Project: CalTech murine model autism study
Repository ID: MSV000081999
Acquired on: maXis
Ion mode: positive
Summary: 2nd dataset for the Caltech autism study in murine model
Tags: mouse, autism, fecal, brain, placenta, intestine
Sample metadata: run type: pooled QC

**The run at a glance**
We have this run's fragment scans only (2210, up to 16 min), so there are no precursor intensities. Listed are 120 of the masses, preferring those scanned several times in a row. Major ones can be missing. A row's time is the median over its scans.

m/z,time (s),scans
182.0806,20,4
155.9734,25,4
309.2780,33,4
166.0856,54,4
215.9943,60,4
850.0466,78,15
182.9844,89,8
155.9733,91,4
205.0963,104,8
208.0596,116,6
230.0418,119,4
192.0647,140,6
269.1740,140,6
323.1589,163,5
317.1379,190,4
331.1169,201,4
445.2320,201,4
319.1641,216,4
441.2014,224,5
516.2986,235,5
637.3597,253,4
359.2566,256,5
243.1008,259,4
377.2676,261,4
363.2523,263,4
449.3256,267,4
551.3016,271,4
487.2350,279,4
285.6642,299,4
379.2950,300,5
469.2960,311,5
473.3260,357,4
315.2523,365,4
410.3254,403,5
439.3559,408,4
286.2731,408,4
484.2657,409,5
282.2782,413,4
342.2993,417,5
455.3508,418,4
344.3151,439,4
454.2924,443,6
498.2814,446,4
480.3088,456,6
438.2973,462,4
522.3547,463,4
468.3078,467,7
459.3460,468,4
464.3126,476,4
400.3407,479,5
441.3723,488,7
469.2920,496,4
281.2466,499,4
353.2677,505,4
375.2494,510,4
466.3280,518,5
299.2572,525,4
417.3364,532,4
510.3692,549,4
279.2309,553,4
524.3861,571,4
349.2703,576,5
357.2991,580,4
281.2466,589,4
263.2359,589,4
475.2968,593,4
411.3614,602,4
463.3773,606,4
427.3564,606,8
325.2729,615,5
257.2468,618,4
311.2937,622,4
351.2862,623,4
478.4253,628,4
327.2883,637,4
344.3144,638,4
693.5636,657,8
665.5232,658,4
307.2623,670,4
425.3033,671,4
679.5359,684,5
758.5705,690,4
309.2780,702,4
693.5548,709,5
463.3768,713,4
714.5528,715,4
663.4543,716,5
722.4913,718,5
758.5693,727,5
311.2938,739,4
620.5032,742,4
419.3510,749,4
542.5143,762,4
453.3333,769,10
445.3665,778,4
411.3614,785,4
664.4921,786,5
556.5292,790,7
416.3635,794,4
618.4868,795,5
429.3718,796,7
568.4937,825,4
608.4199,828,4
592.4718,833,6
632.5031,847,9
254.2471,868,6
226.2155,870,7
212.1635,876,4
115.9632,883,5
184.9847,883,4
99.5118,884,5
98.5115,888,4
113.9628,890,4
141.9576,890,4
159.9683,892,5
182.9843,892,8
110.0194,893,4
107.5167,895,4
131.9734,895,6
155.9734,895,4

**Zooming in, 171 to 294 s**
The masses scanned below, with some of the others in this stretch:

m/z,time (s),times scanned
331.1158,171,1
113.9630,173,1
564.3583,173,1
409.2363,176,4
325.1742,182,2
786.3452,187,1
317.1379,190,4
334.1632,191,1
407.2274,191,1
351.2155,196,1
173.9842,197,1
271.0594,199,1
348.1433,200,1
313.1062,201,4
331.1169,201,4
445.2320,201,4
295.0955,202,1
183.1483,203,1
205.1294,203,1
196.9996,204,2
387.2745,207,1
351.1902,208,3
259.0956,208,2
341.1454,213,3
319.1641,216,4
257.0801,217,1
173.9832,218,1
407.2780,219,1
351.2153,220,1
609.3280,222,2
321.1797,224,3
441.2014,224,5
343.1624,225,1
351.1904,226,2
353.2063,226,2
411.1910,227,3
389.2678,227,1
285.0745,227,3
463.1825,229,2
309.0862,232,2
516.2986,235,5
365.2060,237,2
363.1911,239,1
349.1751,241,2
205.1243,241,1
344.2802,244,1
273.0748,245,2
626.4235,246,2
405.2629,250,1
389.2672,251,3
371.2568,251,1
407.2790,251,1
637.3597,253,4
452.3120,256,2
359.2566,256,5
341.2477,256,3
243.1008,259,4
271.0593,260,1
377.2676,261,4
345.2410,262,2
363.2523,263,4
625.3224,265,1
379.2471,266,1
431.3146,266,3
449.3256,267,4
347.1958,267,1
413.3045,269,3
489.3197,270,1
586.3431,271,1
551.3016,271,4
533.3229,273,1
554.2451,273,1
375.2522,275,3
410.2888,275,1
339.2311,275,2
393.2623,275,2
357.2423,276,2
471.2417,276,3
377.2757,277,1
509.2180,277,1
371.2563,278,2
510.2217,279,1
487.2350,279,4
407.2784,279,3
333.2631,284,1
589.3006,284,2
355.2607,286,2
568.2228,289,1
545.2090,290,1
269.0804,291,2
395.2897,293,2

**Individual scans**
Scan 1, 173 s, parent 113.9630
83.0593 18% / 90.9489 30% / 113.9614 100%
Reads as iron adduct ion (FeC2H4NO+). A better scan would help confirm this.

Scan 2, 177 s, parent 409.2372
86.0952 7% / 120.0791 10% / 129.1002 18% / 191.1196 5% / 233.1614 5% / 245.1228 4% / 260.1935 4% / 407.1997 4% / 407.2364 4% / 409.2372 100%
Unassigned.

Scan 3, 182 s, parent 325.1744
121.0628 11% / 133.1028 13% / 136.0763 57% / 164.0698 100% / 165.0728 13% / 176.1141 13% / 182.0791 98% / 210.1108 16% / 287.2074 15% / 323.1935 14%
Ion formula probably C16H25N2O5+. A better scan would help confirm this.

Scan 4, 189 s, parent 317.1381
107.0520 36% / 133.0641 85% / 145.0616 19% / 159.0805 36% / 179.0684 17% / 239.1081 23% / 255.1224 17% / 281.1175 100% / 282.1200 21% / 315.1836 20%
Likely formula C18H20O5 ([M+H]+, ion C18H21O5+).

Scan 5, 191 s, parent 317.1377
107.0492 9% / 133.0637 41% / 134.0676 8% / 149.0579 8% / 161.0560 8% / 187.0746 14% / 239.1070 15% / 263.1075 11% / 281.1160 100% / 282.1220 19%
Likely formula C18H20O5 ([M+H]+, ion C18H21O5+). A better scan would help confirm this.
Peak assignments: 107.0492 = C7H7O+ | 133.0637 = C9H9O+ | 187.0746 = C12H11O2+ | 281.1160 = C18H17O3+ loss of 2 H2O

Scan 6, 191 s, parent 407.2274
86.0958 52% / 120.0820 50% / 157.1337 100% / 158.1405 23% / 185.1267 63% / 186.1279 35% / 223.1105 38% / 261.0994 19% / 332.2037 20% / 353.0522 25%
Ion formula probably C20H31N4O5+.
Peak assignments: 86.0958 = C5H12N+ | 157.1337 = C8H17N2O+ | 185.1267 = C9H17N2O2+ | 186.1279 = C13H16N+ | 223.1105 = C16H15O+ | 261.0994 = C14H15NO4+•

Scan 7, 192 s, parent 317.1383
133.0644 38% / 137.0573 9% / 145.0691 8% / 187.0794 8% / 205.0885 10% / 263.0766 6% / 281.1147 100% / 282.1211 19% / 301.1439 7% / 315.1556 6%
Likely formula C18H20O5 ([M+H]+, ion C18H21O5+).
Peak assignments: 133.0644 = C9H9O+ | 281.1147 = C18H17O3+ loss of 2 H2O

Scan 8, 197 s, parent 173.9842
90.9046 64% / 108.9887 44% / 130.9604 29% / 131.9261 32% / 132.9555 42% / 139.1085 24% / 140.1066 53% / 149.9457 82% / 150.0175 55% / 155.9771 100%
Reads as inorganic or metal-containing ion.

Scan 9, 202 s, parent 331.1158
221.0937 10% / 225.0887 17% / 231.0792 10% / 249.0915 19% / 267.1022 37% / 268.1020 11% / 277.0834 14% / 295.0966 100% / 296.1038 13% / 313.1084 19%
Ion formula probably C18H19O6+. Another ion of the same compound would help confirm this.
Peak assignments: 231.0792 = C17H11O+ | 277.0834 = C18H13O3+ loss of 3 H2O | 295.0966 = C18H15O4+ loss of 2 H2O | 296.1038 = C18H16O4+•

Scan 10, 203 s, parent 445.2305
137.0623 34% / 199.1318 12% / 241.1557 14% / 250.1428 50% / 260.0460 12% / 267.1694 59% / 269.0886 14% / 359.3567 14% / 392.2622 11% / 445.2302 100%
The ion is C24H33N2O6+. A better scan would help confirm this.

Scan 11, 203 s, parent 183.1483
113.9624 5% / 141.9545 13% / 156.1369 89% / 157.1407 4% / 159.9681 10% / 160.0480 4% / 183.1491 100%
Likely formula C10H18N2O ([M+H]+, ion C10H19N2O+). A better scan would help confirm this.
Peak assignments: 156.1369 = C9H18NO+ loss of HCN | 183.1491 = C10H19N2O+ precursor

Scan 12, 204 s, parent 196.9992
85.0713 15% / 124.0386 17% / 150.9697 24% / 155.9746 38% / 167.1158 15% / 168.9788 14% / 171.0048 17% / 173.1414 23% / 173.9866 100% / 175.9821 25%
Reads as inorganic or metal-containing ion. A better scan would help confirm this.

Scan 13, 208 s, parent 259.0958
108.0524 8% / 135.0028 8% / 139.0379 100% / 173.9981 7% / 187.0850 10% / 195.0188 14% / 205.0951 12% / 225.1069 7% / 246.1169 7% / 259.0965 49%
Ion formula probably C15H15O4+.
Structure candidates for C15H14O4 [M+H]+, most likely first: 1-phenyl-1-(2,4,6-trihydroxyphenyl)propan-2-one, CC(=O)C(c1ccccc1)c1c(O)cc(O)cc1O, p=0.10 | Apigeniflavan, Oc1ccc(C2CCc3c(O)cc(O)cc3O2)cc1, p=0.06 | 3-(3-hydroxyphenyl)-3,4-dihydro-2H-chromene-5,7-diol, Oc1cccc(C2COc3cc(O)cc(O)c3C2)c1, p=0.05 | none of these, p=0.79
Peak assignments: 139.0379 = C7H7O3+ | 259.0965 = C15H15O4+ precursor

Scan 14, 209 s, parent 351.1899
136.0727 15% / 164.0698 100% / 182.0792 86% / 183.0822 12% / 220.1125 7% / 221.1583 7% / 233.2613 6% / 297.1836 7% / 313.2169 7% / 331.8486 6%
Likely formula C18H26N2O5 ([M+H]+, ion C18H27N2O5+). A better scan would help confirm this.
Peak assignments: 164.0698 = C9H10NO2+

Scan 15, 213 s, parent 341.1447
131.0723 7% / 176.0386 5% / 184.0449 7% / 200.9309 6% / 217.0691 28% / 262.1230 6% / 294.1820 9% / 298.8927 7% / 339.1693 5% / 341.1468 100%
Ion formula probably C17H22N2NaO4+. A better scan would help confirm this.

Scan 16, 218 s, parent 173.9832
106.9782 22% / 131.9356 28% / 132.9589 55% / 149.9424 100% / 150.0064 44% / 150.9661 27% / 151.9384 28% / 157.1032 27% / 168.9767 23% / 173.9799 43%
Reads as inorganic or metal-containing ion.

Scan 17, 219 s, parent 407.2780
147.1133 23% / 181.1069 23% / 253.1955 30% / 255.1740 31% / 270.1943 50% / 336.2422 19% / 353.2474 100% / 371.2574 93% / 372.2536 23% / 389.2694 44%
Likely formula C24H38O5 ([M+H]+, ion C24H39O5+). Some main peaks are unassigned, so the spectrum may be mixed.

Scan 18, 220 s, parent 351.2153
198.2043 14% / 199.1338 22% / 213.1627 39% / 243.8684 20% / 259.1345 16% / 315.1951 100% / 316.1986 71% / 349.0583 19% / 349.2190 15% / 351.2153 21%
The ion is C20H31O5+. Some main peaks are unassigned, so the spectrum may be mixed.

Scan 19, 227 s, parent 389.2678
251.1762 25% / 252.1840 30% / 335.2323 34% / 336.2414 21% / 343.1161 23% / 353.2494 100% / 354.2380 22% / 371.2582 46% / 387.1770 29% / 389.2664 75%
Ion formula probably C24H37O4+. Some main peaks are unassigned, so the spectrum may be mixed.

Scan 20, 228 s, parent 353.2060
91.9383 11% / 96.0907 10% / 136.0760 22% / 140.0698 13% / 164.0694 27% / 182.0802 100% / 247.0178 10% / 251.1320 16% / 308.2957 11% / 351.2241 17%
Ion formula probably C18H29N2O5+.
Peak assignments: 136.0760 = C8H10NO+ | 140.0698 = C7H10NO2+ | 164.0694 = C9H10NO2+ | 182.0802 = C9H12NO3+

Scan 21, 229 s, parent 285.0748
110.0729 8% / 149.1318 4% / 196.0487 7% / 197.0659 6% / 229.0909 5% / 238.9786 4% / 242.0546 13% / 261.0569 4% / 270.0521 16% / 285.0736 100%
The ion is C16H13O5+.

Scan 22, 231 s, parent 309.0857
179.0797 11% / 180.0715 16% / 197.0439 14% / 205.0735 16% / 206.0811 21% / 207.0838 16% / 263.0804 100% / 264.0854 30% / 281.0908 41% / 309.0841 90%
Likely formula C17H12N2O4 ([M+H]+, ion C17H13N2O4+).

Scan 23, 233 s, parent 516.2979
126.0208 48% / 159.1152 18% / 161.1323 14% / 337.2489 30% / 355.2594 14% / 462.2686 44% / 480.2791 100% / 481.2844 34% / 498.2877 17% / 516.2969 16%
Likely formula C26H45NO7S ([M+H]+, ion C26H46NO7S+).

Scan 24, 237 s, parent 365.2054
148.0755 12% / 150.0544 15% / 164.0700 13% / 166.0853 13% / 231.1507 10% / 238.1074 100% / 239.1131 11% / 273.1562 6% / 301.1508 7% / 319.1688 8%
Ion formula probably C19H29N2O5+.
Peak assignments: 148.0755 = C9H10NO+ | 150.0544 = C8H8NO2+ | 164.0700 = C9H10NO2+ | 166.0853 = C9H12NO2+ | 238.1074 = C12H16NO4+

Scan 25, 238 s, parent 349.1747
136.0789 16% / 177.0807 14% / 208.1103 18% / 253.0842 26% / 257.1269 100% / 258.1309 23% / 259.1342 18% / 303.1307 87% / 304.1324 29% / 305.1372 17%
Ion formula probably C18H25N2O5+.

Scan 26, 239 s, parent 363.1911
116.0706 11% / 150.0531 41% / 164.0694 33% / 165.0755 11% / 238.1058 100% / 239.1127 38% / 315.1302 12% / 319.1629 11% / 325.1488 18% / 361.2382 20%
Ion formula probably C19H27N2O5+. A better scan would help confirm this.
Structure candidates, most likely first: Tretoquinol, COc1cc(CC2NCCc3cc(O)c(O)cc32)cc(OC)c1OC as [M+NH4]+, p=0.08 | COc1c(C=O)c(CCN(C)C(=O)NC2CCCCC2)cc2c1OCO2 as [M+H]+, p=0.03 | none of these, p=0.89
Peak assignments: 116.0706 = C5H10NO2+ | 164.0694 = C9H10NO2+ | 238.1058 = C12H16NO4+ | 319.1629 = C17H23N2O4+ loss of C2H4O

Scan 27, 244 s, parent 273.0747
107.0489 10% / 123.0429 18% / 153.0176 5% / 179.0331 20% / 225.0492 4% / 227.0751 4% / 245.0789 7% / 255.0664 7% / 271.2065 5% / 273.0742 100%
The ion is C15H13O5+.

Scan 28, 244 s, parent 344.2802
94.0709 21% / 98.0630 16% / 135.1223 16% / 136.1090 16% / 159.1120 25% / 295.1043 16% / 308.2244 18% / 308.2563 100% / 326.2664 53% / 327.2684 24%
The ion is C19H38NO4+. A better scan would help confirm this. Some main peaks are unassigned, so the spectrum may be mixed.

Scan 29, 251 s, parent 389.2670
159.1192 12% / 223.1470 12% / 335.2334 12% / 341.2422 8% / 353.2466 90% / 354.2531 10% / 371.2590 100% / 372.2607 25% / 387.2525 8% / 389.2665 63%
The ion is C24H37O4+. A better scan would help confirm this.

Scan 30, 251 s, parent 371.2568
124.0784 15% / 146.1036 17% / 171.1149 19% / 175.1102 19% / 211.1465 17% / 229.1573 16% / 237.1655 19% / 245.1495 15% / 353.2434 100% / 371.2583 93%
Ion formula probably C24H35O3+.

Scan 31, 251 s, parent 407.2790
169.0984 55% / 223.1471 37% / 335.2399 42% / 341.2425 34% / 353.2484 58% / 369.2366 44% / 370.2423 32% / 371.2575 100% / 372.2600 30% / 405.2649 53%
Ion formula probably C24H39O5+. Some main peaks are unassigned, so the spectrum may be mixed.

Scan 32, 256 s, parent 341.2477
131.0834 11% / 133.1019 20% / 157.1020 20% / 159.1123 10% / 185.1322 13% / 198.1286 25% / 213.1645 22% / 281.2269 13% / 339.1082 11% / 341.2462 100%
Ion formula probably C23H33O2+. A better scan would help confirm this.

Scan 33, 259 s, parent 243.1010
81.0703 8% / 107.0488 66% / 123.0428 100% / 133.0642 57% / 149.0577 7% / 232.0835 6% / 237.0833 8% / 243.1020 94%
Candidate ion formulas, none certain: C15H15O3+ 0.87. Under C15H15O3+: assigned product ions: 133.0642 C9H9O+, 123.0428 C7H7O2+, 107.0488 C7H7O+, 81.0703 C6H9+. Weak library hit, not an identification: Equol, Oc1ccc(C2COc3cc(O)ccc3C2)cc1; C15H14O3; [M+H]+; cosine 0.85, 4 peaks.

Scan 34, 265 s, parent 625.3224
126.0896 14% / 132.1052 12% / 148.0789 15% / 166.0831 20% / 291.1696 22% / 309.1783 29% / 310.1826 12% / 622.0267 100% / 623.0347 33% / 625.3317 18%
Ion formula probably C33H45N4O8+. The call may need more than this one scan. Some main peaks are unassigned, so the spectrum may be mixed.

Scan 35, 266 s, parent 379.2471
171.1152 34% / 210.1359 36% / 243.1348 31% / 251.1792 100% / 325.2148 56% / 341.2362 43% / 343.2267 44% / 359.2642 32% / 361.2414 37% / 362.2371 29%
The ion is C22H35O5+. Some main peaks are unassigned, so the spectrum may be mixed.

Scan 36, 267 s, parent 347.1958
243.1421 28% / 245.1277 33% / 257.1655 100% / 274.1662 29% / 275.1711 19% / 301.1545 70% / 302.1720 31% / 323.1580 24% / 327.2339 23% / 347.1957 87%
Precursor loses C2H6O to 301.1545.

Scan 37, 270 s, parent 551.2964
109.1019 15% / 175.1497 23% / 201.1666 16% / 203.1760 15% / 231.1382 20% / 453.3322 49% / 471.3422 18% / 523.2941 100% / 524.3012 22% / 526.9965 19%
Ion formula probably C28H48NaO7S+. A better scan would help confirm this.

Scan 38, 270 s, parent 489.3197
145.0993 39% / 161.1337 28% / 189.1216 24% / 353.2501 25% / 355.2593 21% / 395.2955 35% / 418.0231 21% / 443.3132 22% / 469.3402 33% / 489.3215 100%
The ion is C29H45O6+. A better scan would help confirm this. Some main peaks are unassigned, so the spectrum may be mixed.

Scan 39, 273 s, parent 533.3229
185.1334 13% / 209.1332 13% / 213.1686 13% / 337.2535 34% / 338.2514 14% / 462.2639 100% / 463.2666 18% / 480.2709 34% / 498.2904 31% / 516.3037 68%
Tentatively Taurocholic acid, CC(CCC(=O)NCCS(=O)(=O)O)C1CCC2C3C(O)CC4CC(O)CCC4(C)C3CC(O)C12C or a related isomer (C26H45NO7S, [M+NH4]+).

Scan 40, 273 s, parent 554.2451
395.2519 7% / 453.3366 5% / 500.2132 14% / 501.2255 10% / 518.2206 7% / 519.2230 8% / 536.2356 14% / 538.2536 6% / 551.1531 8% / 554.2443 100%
Precursor loses H2O to 536.2356, 3 H2O to 500.2132. Candidate ion formulas, none certain: C30H34F2N3O5+ 0.11; C27H35F3N3O6+ 0.08.

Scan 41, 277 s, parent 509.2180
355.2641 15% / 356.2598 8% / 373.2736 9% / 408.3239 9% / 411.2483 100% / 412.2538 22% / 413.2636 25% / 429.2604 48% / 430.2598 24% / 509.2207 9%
Ion formula probably C24H38NaO8S+. A better scan would help confirm this.
Peak assignments: 411.2483 = C24H36NaO4+ loss of H2O4S | 413.2636 = C24H38NaO4+ loss of O4S | 429.2604 = C24H38NaO5+ loss of SO3 | 509.2207 = C24H38NaO8S+ precursor

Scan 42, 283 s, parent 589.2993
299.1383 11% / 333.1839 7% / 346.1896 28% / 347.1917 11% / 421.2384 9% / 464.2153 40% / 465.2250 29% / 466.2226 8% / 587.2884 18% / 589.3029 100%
Likely formula C33H40N4O6 ([M+H]+, ion C33H41N4O6+). Class: Tetrapyrroles and derivatives.
Structure candidates for C33H40N4O6 [M+H]+, most likely first: CC=C1C(=Cc2[nH]c(C=C3N=C(CC4NC(=O)C(CC)=C4C)C(C)=C3CCC(=O)O)c(CCC(=O)O)c2C)NC(=O)C1C (in silico), p=0.11 | none of these, p=0.89
Peak assignments: 299.1383 = C17H19N2O3+ | 333.1839 = C23H25O2+ | 346.1896 = C22H24N3O+ | 464.2153 = C26H30N3O5+ | 465.2250 = C28H33O6+ | 589.3029 = C33H41N4O6+ precursor

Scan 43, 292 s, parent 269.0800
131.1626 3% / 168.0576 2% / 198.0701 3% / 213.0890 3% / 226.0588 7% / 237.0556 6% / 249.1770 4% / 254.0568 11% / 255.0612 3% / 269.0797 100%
The ion is C16H13O4+.

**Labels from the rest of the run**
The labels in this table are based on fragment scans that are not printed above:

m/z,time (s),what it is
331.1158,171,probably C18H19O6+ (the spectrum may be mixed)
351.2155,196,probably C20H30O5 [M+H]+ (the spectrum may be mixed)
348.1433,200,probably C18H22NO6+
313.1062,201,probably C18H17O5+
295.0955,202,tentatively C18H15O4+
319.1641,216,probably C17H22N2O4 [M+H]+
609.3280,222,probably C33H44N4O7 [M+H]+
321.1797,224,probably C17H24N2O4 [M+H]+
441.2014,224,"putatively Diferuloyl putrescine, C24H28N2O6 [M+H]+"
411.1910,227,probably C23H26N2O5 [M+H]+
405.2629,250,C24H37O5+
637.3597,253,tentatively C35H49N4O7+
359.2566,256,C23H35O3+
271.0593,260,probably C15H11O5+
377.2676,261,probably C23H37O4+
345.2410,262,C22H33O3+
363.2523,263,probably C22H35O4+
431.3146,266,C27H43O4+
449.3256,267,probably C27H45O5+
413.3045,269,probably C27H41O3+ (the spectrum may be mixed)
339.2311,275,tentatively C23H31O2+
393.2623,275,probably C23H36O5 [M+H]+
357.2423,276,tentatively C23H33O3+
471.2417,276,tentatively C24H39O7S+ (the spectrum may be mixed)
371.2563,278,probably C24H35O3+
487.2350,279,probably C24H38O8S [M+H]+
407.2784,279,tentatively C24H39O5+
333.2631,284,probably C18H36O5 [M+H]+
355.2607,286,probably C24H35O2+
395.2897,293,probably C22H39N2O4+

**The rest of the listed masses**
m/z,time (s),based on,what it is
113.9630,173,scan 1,probably an iron adduct ion
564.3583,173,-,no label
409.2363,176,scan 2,no label
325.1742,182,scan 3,tentatively C16H25N2O5+
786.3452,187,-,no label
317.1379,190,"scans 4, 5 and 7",probably C18H20O5 [M+H]+
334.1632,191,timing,probably [M+NH4]+ of the molecule that gives 317.1379 (C18H20O5)
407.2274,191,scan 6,tentatively C20H31N4O5+
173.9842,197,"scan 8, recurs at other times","probably an inorganic or metal-containing ion (perhaps background, or a peak's tail)"
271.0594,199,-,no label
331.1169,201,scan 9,tentatively C18H19O6+
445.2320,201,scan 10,probably C24H33N2O6+
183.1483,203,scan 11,probably C10H18N2O [M+H]+
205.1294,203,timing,probably [M+Na]+ of the molecule that gives 183.1483 (C10H18N2O)
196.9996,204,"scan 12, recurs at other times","probably an inorganic or metal-containing ion (perhaps background, or a peak's tail)"
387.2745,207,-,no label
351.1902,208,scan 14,probably C18H26N2O5 [M+H]+
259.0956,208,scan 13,tentatively C15H15O4+
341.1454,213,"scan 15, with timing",probably [M+Na]+ of the molecule that gives 319.1641 (C17H22N2O4)
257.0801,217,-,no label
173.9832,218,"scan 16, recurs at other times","probably an inorganic or metal-containing ion (perhaps background, or a peak's tail)"
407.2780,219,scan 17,probably C24H38O5 [M+H]+ (the spectrum may be mixed)
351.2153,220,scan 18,probably C20H31O5+ (the spectrum may be mixed)
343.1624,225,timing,probably [M+Na]+ of the molecule that gives 321.1797 (C17H24N2O4)
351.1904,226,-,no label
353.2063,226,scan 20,tentatively C18H29N2O5+
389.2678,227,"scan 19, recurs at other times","tentatively C24H37O4+ (the spectrum may be mixed) (perhaps background, or a peak's tail)"
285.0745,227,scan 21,probably C16H13O5+
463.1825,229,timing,probably [M+Na]+ of the molecule that gives 441.2014 (putatively Diferuloyl putrescine)
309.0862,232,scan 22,probably C17H12N2O4 [M+H]+
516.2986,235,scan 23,probably C26H45NO7S [M+H]+
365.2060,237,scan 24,tentatively C19H29N2O5+
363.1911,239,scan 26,tentatively C19H27N2O5+
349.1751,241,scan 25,tentatively C18H25N2O5+
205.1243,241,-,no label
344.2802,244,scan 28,probably C19H38NO4+ (the spectrum may be mixed)
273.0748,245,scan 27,probably C15H13O5+
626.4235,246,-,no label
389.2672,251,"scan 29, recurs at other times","probably C24H37O4+ (perhaps background, or a peak's tail)"
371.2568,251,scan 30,tentatively C24H35O3+
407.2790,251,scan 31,tentatively C24H39O5+ (the spectrum may be mixed)
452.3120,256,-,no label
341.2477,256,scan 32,tentatively C23H33O2+
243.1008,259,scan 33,no label
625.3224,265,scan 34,tentatively C33H45N4O8+ (the spectrum may be mixed)
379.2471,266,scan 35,probably C22H35O5+ (the spectrum may be mixed)
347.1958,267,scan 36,no label
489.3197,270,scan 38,probably C29H45O6+ (the spectrum may be mixed)
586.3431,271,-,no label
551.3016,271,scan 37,tentatively C28H48NaO7S+
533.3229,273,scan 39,"tentatively Taurocholic acid or an isomer, C26H45NO7S [M+NH4]+"
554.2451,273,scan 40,no label
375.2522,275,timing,probably [M+H-H2O]+ of the molecule that gives 393.2623 (C23H36O5)
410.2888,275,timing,probably [M+NH4]+ of the molecule that gives 393.2623 (C23H36O5)
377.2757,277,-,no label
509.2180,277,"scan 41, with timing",probably [M+Na]+ of the molecule that gives 487.2350 (C24H38O8S)
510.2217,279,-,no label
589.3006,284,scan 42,probably C33H40N4O6 [M+H]+
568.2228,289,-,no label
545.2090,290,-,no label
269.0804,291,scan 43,probably C16H13O4+

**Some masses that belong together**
- At 190 s, 2 masses probably come from one molecule, C18H20O5: 317.1379 [M+H]+ and 334.1632 [M+NH4]+.
- At 203 s, 2 masses probably come from one molecule, C10H18N2O: 183.1483 [M+H]+ and 205.1294 [M+Na]+.
- At 216 s, 2 masses probably come from one molecule, C17H22N2O4: 319.1641 [M+H]+ and 341.1454 [M+Na]+.
- At 224 s, 2 masses probably come from one molecule, C17H24N2O4: 321.1797 [M+H]+ and 343.1624 [M+Na]+.
- At 224 s, 2 masses probably come from one molecule, putatively Diferuloyl putrescine (C24H28N2O6): 441.2014 [M+H]+ and 463.1825 [M+Na]+.
- At 275 s, 3 masses probably come from one molecule, C23H36O5: 393.2623 [M+H]+, 410.2888 [M+NH4]+ and 375.2522 [M+H-H2O]+.
- At 279 s, 2 masses probably come from one molecule, C24H38O8S: 487.2350 [M+H]+ and 509.2180 [M+Na]+.